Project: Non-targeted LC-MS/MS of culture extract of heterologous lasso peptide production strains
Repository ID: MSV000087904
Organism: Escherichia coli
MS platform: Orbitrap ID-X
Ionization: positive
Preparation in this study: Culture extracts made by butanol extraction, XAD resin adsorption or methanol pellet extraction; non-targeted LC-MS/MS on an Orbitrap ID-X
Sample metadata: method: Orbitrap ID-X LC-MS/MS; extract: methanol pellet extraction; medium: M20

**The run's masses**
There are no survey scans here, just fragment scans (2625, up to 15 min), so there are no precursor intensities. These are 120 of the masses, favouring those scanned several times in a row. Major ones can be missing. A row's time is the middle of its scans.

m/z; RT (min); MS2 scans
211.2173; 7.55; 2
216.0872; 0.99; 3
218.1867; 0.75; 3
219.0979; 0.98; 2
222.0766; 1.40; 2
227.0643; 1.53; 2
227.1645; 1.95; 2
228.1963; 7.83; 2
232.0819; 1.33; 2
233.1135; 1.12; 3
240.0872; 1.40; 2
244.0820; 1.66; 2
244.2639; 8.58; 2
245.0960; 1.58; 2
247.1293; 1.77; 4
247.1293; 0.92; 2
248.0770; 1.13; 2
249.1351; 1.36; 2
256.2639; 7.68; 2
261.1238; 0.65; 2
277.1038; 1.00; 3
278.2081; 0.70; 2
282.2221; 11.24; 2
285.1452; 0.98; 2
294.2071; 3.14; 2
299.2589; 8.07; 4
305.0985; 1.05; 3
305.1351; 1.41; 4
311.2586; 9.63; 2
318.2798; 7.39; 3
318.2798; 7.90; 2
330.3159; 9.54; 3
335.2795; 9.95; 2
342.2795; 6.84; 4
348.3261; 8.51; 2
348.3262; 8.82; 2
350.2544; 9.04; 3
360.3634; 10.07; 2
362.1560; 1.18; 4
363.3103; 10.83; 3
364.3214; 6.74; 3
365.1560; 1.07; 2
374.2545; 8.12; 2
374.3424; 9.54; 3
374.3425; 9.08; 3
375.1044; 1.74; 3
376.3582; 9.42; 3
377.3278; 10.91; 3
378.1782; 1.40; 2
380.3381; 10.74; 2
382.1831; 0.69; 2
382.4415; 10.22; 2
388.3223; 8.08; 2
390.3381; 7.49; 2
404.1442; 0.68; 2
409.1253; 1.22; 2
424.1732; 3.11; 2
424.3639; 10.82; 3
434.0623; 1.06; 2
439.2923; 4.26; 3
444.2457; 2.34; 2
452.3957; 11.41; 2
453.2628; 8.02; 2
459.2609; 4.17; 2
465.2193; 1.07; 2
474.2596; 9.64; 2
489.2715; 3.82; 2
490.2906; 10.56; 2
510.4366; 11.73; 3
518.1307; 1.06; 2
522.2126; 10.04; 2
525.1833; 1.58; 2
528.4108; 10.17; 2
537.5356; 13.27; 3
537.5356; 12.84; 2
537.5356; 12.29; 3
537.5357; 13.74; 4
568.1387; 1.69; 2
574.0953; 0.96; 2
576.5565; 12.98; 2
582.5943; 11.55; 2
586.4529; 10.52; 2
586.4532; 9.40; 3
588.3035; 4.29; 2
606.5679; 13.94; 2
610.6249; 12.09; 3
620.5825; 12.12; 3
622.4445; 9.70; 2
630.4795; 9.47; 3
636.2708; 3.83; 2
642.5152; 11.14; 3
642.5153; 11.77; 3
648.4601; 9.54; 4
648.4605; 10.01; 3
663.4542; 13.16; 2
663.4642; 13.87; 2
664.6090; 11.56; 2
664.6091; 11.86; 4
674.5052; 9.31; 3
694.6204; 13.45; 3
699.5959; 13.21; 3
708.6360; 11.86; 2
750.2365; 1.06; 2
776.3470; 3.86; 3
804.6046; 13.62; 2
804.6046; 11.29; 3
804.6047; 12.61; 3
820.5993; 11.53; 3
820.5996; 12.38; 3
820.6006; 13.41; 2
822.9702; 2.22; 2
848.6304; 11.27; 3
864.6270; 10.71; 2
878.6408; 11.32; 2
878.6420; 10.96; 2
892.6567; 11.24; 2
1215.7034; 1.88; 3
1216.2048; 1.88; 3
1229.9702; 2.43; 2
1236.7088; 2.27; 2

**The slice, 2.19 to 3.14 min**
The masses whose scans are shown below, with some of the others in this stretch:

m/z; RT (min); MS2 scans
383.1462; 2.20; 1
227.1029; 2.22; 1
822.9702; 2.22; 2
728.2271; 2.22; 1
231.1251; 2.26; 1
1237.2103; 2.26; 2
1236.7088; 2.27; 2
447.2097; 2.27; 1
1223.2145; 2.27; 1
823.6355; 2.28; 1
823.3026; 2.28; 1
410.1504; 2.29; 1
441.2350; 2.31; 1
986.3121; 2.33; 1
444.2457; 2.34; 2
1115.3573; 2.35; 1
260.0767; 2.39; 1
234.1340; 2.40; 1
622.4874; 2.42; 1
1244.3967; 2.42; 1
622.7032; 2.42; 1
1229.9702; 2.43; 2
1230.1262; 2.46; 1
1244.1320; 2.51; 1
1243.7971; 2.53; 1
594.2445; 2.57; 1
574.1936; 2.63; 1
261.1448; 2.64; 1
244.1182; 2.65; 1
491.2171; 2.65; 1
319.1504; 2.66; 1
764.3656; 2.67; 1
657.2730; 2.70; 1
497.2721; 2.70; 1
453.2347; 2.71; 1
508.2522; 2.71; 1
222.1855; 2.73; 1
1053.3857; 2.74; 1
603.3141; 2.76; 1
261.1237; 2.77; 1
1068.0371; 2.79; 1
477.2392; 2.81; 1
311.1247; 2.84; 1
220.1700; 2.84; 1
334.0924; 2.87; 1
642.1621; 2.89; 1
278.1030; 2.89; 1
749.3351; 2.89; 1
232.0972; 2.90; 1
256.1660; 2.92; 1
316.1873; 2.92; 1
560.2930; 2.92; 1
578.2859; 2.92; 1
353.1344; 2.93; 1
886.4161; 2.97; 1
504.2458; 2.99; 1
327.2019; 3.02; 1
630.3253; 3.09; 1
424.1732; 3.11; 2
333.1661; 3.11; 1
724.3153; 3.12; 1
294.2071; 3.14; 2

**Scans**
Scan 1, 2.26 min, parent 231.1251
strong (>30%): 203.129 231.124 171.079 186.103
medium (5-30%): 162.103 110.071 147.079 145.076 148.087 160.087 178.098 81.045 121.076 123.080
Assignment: Neutral losses: CO to 203.129, CH3NO to 186.103. Low-mass fragments fit 162.103 C9H12N3+, 160.087 C9H10N3+, 145.076 C9H9N2+, 121.076 C7H9N2+, 110.071 C5H8N3+, 81.045 C4H5N2+. Candidate ion formulas, none certain: C12H15N4O+, score 0.22.

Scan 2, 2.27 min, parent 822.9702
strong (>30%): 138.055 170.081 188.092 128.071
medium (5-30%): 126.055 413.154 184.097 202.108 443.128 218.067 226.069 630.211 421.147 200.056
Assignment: Low-mass fragments fit 170.081 C8H12NO3+, 138.055 C7H8NO2+, 128.071 C6H10NO2+, 126.055 C6H8NO2+.

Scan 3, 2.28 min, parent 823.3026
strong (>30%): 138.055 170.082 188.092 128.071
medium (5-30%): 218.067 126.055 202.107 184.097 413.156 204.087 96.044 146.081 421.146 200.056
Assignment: Low-mass fragments fit 170.082 C8H12NO3+, 146.081 C6H12NO3+, 138.055 C7H8NO2+, 128.071 C6H10NO2+, 126.055 C6H8NO2+, 96.044 C5H6NO+.

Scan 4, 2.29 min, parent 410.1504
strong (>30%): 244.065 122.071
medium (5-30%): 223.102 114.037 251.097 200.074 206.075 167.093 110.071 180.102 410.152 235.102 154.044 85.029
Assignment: Low-mass fragments fit 122.071 C6H8N3+, 110.071 C5H8N3+, 85.029 C4H5O2+. Candidate ion formulas, none certain: C17H24N5O5S+, score 0.18.

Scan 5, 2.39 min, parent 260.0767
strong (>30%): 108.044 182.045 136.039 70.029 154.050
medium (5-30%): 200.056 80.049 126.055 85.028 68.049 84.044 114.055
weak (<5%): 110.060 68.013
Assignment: Composition C10H14NO7+; not identified further.
Peak assignments: 68.049 = C4H6N+ | 70.029 = C3H4NO+ | 80.049 = C5H6N+ | 84.044 = C4H6NO+ | 85.028 = C4H5O2+ | 108.044 = C6H6NO+ | 114.055 = C5H8NO2+ | 126.055 = C6H8NO2+ | 136.039 = C7H6NO2+ | 154.050 = C7H8NO3+ | 182.045 = C8H8NO4+ loss of C2H6O3 | 200.056 = C8H10NO5+ loss of C2H4O2

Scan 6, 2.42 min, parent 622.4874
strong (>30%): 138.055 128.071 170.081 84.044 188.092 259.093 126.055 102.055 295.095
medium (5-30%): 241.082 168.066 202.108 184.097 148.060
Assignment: Low-mass fragments fit 170.081 C8H12NO3+, 168.066 C8H10NO3+, 148.060 C5H10NO4+, 138.055 C7H8NO2+, 128.071 C6H10NO2+, 126.055 C6H8NO2+, 102.055 C4H8NO2+, 84.044 C4H6NO+.

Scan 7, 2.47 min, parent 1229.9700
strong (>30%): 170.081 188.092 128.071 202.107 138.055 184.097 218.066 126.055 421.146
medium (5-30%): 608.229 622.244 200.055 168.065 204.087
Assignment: Low-mass fragments fit 170.081 C8H12NO3+, 168.065 C8H10NO3+, 138.055 C7H8NO2+, 128.071 C6H10NO2+, 126.055 C6H8NO2+.

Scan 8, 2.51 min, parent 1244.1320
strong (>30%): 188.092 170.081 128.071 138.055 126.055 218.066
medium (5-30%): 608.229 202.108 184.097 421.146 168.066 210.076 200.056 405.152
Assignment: Low-mass fragments fit 170.081 C8H12NO3+, 168.066 C8H10NO3+, 138.055 C7H8NO2+, 128.071 C6H10NO2+, 126.055 C6H8NO2+.

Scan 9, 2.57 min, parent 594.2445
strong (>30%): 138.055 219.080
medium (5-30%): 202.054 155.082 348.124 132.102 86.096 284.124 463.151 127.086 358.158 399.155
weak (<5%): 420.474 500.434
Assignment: C23H40N5O11S+; most likely C23H39N5O11S as [M+H]+. No structure assigned.
Peak assignments: 86.096 = C5H12N+ | 127.086 = C6H11N2O+ | 132.102 = C6H14NO2+ | 138.055 = C7H8NO2+ | 155.082 = C7H11N2O2+ | 202.054 = C8H12NO3S+ | 284.124 = C12H18N3O5+ | 348.124 = C9H22N3O11+

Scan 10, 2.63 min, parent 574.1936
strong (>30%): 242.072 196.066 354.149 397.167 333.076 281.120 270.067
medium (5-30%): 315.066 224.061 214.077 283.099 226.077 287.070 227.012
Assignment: No annotation.

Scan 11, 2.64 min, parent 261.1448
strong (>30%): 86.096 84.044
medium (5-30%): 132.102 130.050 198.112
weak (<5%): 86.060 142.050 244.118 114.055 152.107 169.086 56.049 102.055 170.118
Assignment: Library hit: gamma-Glutamylleucine; C11H20N2O5; [M+H]+; CC(C)CC(N=C(O)CCC(N)C(=O)O)C(=O)O. Regioisomers cannot be ruled out by MS2.
Peak assignments: 56.049 = C3H6N+ | 84.044 = C4H6NO+ | 86.060 = C4H8NO+ | 86.096 = C5H12N+ | 102.055 = C4H8NO2+ | 130.050 = C5H8NO3+ | 132.102 = C6H14NO2+ | 142.050 = C6H8NO3+ | 152.107 = C9H14NO+ | 169.086 = C9H13O3+ loss of C2H8N2O2 | 170.118 = C9H16NO2+ loss of C2H5NO3 | 198.112 = C10H16NO3+ loss of CH5NO2 | 244.118 = C11H18NO5+ loss of NH3

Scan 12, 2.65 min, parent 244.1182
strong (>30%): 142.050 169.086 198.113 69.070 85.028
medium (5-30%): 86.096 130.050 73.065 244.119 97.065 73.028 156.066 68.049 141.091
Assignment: Elutes with scan 11, and the two masses fit one molecule, C11H20N2O5, as [M+H]+ there and [M+H-NH3]+ here. The ion is then C11H18NO5+.
Peak assignments: 68.049 = C4H6N+ | 69.070 = C5H9+ | 73.028 = C3H5O2+ | 73.065 = C4H9O+ | 85.028 = C4H5O2+ | 86.096 = C5H12N+ | 97.065 = C6H9O+ | 130.050 = C5H8NO3+ | 141.091 = C8H13O2+ | 142.050 = C6H8NO3+ | 156.066 = C7H10NO3+ loss of C4H8O2 | 169.086 = C9H13O3+ loss of C2H5NO2 | 198.113 = C10H16NO3+ loss of CH2O2 | 244.119 = precursor
Ranked candidates for C11H17NO5 [M+H]+: CC(C)CC(C(=O)O)N1CC(C(=O)O)CC1=O 37% | CCC(C)C(C(=O)O)N1CC(C(=O)O)CC1=O 5% | not listed 58%

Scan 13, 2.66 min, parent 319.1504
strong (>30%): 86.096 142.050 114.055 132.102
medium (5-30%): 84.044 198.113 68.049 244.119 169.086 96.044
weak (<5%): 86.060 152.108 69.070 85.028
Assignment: C13H23N2O7+; most likely C13H22N2O7 as [M+H]+. No structure assigned.
Peak assignments: 68.049 = C4H6N+ | 84.044 = C4H6NO+ | 86.060 = C4H8NO+ | 86.096 = C5H12N+ | 96.044 = C5H6NO+ | 114.055 = C5H8NO2+ | 132.102 = C6H14NO2+ | 142.050 = C6H8NO3+ | 169.086 = C9H13O3+ | 198.113 = C10H16NO3+

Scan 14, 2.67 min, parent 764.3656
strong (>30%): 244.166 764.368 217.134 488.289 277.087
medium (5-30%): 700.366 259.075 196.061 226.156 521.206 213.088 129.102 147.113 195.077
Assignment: C35H54N7O10S+; most likely C35H53N7O10S as [M+H]+. No structure assigned. Class: Polypeptides.
Peak assignments: 129.102 = C6H13N2O+ | 147.113 = C6H15N2O2+ | 195.077 = C9H11N2O3+ | 217.134 = C13H17N2O+ | 244.166 = C11H22N3O3+ | 521.206 = C24H33N4O7S+ | 764.368 = precursor
Ranked candidates for C35H53N7O10S [M+H]+: CS(=O)CCC(NC(=O)C(N)CCC(=O)O)C(=O)N1CCCC1C(=O)NC(Cc1ccccc1)C(=O)N1CCCC1C(=O)NC(CCCCN)C(=O)O (in silico) 23% | not listed 77%

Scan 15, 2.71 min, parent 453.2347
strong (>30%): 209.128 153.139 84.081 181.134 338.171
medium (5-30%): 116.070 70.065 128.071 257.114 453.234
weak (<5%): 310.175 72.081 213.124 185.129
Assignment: C21H33N4O7+; most likely C21H32N4O7 as [M+H]+. No structure assigned.
Peak assignments: 70.065 = C4H8N+ | 84.081 = C5H10N+ | 116.070 = C5H10NO2+ | 128.071 = C6H10NO2+ | 153.139 = C9H17N2+ | 181.134 = C10H17N2O+ | 209.128 = C11H17N2O2+ | 257.114 = C11H17N2O5+ | 310.175 = C15H24N3O4+ | 338.171 = C16H24N3O5+ | 453.234 = precursor

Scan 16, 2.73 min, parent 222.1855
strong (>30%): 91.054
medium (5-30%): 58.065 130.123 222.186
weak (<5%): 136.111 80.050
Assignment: C14H24NO+; most likely C14H24NO as [M]+. No structure assigned.
Peak assignments: 58.065 = C3H8N+ | 91.054 = C7H7+ | 130.123 = C7H16NO+ loss of C7H8 | 222.186 = precursor
Ranked candidates for C14H24NO [M]+: C[N+](C)(CCCCCO)Cc1ccccc1 (in silico) 19% | not listed 81%

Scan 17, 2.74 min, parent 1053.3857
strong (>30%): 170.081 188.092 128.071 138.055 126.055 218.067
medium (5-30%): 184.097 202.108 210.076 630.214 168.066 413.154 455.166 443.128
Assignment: Low-mass fragments fit 170.081 C8H12NO3+, 168.066 C8H10NO3+, 138.055 C7H8NO2+, 128.071 C6H10NO2+, 126.055 C6H8NO2+.

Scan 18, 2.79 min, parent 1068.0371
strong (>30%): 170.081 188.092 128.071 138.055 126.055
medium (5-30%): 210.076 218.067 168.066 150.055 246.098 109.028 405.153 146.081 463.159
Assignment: Low-mass fragments fit 170.081 C8H12NO3+, 168.066 C8H10NO3+, 146.081 C6H12NO3+, 138.055 C7H8NO2+, 128.071 C6H10NO2+, 126.055 C6H8NO2+, 109.028 C6H5O2+.

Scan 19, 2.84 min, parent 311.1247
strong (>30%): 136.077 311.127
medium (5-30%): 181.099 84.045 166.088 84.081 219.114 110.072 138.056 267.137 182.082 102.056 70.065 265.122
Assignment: Composition C14H19N2O6+; not identified further.

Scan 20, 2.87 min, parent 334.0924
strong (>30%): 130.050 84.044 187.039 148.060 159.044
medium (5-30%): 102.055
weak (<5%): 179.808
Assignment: C16H16NO7+; most likely C16H15NO7 as [M+H]+. No structure assigned.
Peak assignments: 84.044 = C4H6NO+ | 102.055 = C4H8NO2+ | 130.050 = C5H8NO3+ | 148.060 = C5H10NO4+ | 159.044 = C10H7O2+ | 187.039 = C11H7O3+

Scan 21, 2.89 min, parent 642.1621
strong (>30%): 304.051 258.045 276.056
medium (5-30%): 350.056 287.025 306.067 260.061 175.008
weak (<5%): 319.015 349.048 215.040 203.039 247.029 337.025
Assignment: Candidate ion formulas, none certain: C22H32N3O19+, score 0.10.

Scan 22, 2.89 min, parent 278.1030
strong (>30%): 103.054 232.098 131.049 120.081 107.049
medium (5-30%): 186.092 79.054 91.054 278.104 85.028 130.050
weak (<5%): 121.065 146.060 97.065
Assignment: C14H16NO5+; most likely C14H15NO5 as [M+H]+. No structure assigned.
Peak assignments: 79.054 = C6H7+ | 85.028 = C4H5O2+ | 91.054 = C7H7+ | 97.065 = C6H9O+ | 103.054 = C8H7+ | 107.049 = C7H7O+ | 120.081 = C8H10N+ | 121.065 = C8H9O+ | 130.050 = C5H8NO3+ | 131.049 = C9H7O+ | 146.060 = C9H8NO+ | 186.092 = C12H12NO+ loss of C2H4O4 | 278.104 = precursor
Ranked candidates for C14H15NO5 [M+H]+: O=C(O)C1CC(=O)N(C(Cc2ccccc2)C(=O)O)C1 10% | O=C(O)C1CCC(=O)N1C(Cc1ccccc1)C(=O)O (in silico) 10% | not listed 80%

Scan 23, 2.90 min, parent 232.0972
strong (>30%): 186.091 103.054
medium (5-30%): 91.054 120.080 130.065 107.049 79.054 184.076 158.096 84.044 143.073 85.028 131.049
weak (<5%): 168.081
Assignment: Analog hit: 3-phenyl-2-pyrrolylpropanoic acid | O=C(O)C(Cc1ccccc1)n1cccc1 | [M+H]+ | delta +15.9949 | +O. That gives C13H13NO3 ([M+H]+). Likely change: an extra oxygen (hydroxylated or oxidized form). Treat the relationship as a lead only.
Peak assignments: 79.054 = C6H7+ | 84.044 = C4H6NO+ | 91.054 = C7H7+ | 103.054 = C8H7+ | 107.049 = C7H7O+ | 131.049 = C9H7O+ | 168.081 = C12H10N+ loss of CH2O2 + H2O | 184.076 = C12H10NO+ loss of CH4O2 | 186.091 = C12H12NO+ loss of CH2O2

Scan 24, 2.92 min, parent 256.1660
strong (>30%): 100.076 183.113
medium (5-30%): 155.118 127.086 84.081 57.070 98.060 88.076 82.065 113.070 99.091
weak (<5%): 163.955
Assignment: C12H22N3O3+; most likely C12H21N3O3 as [M+H]+. No structure assigned. Class: Carboxylic acids and derivatives.
Peak assignments: 57.070 = C4H9+ | 82.065 = C5H8N+ | 84.081 = C5H10N+ | 88.076 = C4H10NO+ | 98.060 = C5H8NO+ | 99.091 = C5H11N2+ | 100.076 = C5H10NO+ | 113.070 = C5H9N2O+ | 127.086 = C6H11N2O+ | 155.118 = C8H15N2O+ | 183.113 = C9H15N2O2+ loss of C3H7NO

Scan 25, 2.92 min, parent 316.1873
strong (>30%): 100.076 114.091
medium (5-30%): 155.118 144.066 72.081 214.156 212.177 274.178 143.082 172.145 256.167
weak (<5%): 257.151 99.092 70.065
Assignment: C14H26N3O5+; most likely C14H25N3O5 as [M+H]+. No structure assigned.
Peak assignments: 72.081 = C4H10N+ | 100.076 = C5H10NO+ | 114.091 = C6H12NO+ | 143.082 = C6H11N2O2+ | 144.066 = C6H10NO3+ | 155.118 = C8H15N2O+ | 172.145 = C8H18N3O+

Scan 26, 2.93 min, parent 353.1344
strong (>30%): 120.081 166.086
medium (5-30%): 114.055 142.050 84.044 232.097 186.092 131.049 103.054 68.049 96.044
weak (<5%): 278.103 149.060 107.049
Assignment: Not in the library, but it fragments like Glutamylphenylalanine (NC(CCC(=O)NC(Cc1ccccc1)C(=O)O)C(=O)O) offset by +58.0055 = +C2H2O2. Likely C16H20N2O7, observed as [M+H]+. The scaffold is a hypothesis.
Peak assignments: 84.044 = C4H6NO+ | 103.054 = C8H7+ | 107.049 = C7H7O+ | 114.055 = C5H8NO2+ | 120.081 = C8H10N+ | 131.049 = C9H7O+ | 142.050 = C6H8NO3+ | 149.060 = C9H9O2+ | 166.086 = C9H12NO2+ | 186.092 = C12H12NO+ | 232.097 = C13H14NO3+ | 278.103 = C14H16NO5+ loss of C2H5NO2

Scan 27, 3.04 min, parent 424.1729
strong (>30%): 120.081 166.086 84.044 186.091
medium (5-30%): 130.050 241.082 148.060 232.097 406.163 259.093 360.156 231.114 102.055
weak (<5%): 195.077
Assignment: C19H26N3O8+; most likely C19H25N3O8 as [M+H]+. No structure assigned.
Peak assignments: 84.044 = C4H6NO+ | 102.055 = C4H8NO2+ | 120.081 = C8H10N+ | 130.050 = C5H8NO3+ | 148.060 = C5H10NO4+ | 166.086 = C9H12NO2+ | 186.091 = C12H12NO+ | 195.077 = C9H11N2O3+ | 232.097 = C13H14NO3+ | 241.082 = C10H13N2O5+ | 259.093 = C10H15N2O6+ | 360.156 = C18H22N3O5+ loss of CH2O2 + H2O
Ranked candidates for C19H25N3O8 [M+H]+: NC(CCC(=O)O)C(=O)NC(CCC(=O)NC(Cc1ccccc1)C(=O)O)C(=O)O 8% | NC(CCC(=O)NC(Cc1ccccc1)C(=O)O)C(=O)NC(CCC(=O)O)C(=O)O (in silico) 3% | not listed 89%

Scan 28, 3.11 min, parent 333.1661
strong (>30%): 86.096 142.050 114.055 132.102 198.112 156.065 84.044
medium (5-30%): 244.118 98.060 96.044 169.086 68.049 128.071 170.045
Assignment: C14H25N2O7+; most likely C14H24N2O7 as [M+H]+. No structure assigned.
Peak assignments: 68.049 = C4H6N+ | 84.044 = C4H6NO+ | 86.096 = C5H12N+ | 96.044 = C5H6NO+ | 98.060 = C5H8NO+ | 114.055 = C5H8NO2+ | 128.071 = C6H10NO2+ | 132.102 = C6H14NO2+ | 142.050 = C6H8NO3+ | 156.065 = C7H10NO3+ | 169.086 = C9H13O3+ | 170.045 = C7H8NO4+ | 198.112 = C10H16NO3+ | 244.118 = C11H18NO5+ loss of C3H7NO2

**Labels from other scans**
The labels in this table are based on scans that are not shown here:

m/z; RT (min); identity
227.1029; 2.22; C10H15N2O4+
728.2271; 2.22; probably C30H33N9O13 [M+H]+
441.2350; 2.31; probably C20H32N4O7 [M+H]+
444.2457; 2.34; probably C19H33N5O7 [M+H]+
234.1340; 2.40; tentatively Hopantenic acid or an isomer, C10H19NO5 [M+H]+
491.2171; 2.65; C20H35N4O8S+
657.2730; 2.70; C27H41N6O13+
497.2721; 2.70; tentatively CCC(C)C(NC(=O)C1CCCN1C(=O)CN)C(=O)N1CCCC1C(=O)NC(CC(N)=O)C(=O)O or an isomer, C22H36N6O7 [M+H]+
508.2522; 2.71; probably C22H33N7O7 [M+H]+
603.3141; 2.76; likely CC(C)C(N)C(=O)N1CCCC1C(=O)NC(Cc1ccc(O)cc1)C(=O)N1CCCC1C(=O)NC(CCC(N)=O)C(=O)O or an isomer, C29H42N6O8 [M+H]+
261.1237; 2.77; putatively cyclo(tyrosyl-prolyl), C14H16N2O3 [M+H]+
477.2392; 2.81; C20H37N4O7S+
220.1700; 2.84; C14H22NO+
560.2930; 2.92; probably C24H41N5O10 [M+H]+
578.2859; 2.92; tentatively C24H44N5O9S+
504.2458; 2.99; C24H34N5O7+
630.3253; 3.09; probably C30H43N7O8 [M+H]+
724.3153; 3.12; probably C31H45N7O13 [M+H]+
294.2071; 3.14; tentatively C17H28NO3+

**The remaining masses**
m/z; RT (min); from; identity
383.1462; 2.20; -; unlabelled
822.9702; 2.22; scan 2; unlabelled
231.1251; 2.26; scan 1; unlabelled
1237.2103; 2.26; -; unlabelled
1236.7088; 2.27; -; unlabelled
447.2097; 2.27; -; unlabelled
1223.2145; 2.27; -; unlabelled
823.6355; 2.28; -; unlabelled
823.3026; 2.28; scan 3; unlabelled
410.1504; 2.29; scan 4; unlabelled
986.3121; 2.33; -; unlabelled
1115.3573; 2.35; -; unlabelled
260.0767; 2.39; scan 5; C10H14NO7+
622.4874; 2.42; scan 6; unlabelled
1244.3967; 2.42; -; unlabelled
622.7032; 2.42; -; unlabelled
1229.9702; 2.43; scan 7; unlabelled
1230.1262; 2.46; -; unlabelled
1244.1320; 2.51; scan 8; unlabelled
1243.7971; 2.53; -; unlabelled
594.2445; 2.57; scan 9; probably C23H39N5O11S [M+H]+
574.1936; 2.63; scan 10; unlabelled
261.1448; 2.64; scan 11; putatively gamma-Glutamylleucine or an isomer, C11H20N2O5 [M+H]+
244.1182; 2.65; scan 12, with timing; probably [M+H-NH3]+ of the molecule that gives 261.1448 (putatively gamma-Glutamylleucine or an isomer)
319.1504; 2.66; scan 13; probably C13H22N2O7 [M+H]+
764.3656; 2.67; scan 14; probably C35H53N7O10S [M+H]+
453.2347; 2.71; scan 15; probably C21H32N4O7 [M+H]+
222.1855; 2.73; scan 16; probably C14H24NO [M]+
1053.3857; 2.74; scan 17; unlabelled
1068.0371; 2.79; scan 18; unlabelled
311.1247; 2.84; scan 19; probably C14H19N2O6+
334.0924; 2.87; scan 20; probably C16H15NO7 [M+H]+
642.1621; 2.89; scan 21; unlabelled
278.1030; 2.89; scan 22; probably C14H15NO5 [M+H]+
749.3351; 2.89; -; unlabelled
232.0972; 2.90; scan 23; probably C13H13NO3 [M+H]+
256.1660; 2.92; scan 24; probably C12H21N3O3 [M+H]+
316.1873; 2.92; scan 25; probably C14H25N3O5 [M+H]+
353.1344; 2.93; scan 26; probably C16H20N2O7 [M+H]+
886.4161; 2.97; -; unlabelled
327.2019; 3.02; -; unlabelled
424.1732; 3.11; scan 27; probably C19H25N3O8 [M+H]+
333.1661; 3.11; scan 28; probably C14H24N2O7 [M+H]+

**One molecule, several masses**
- At 2.64 min, 2 masses probably come from one molecule, putatively gamma-Glutamylleucine or an isomer (C11H20N2O5): 261.1448 [M+H]+ and 244.1182 [M+H-NH3]+.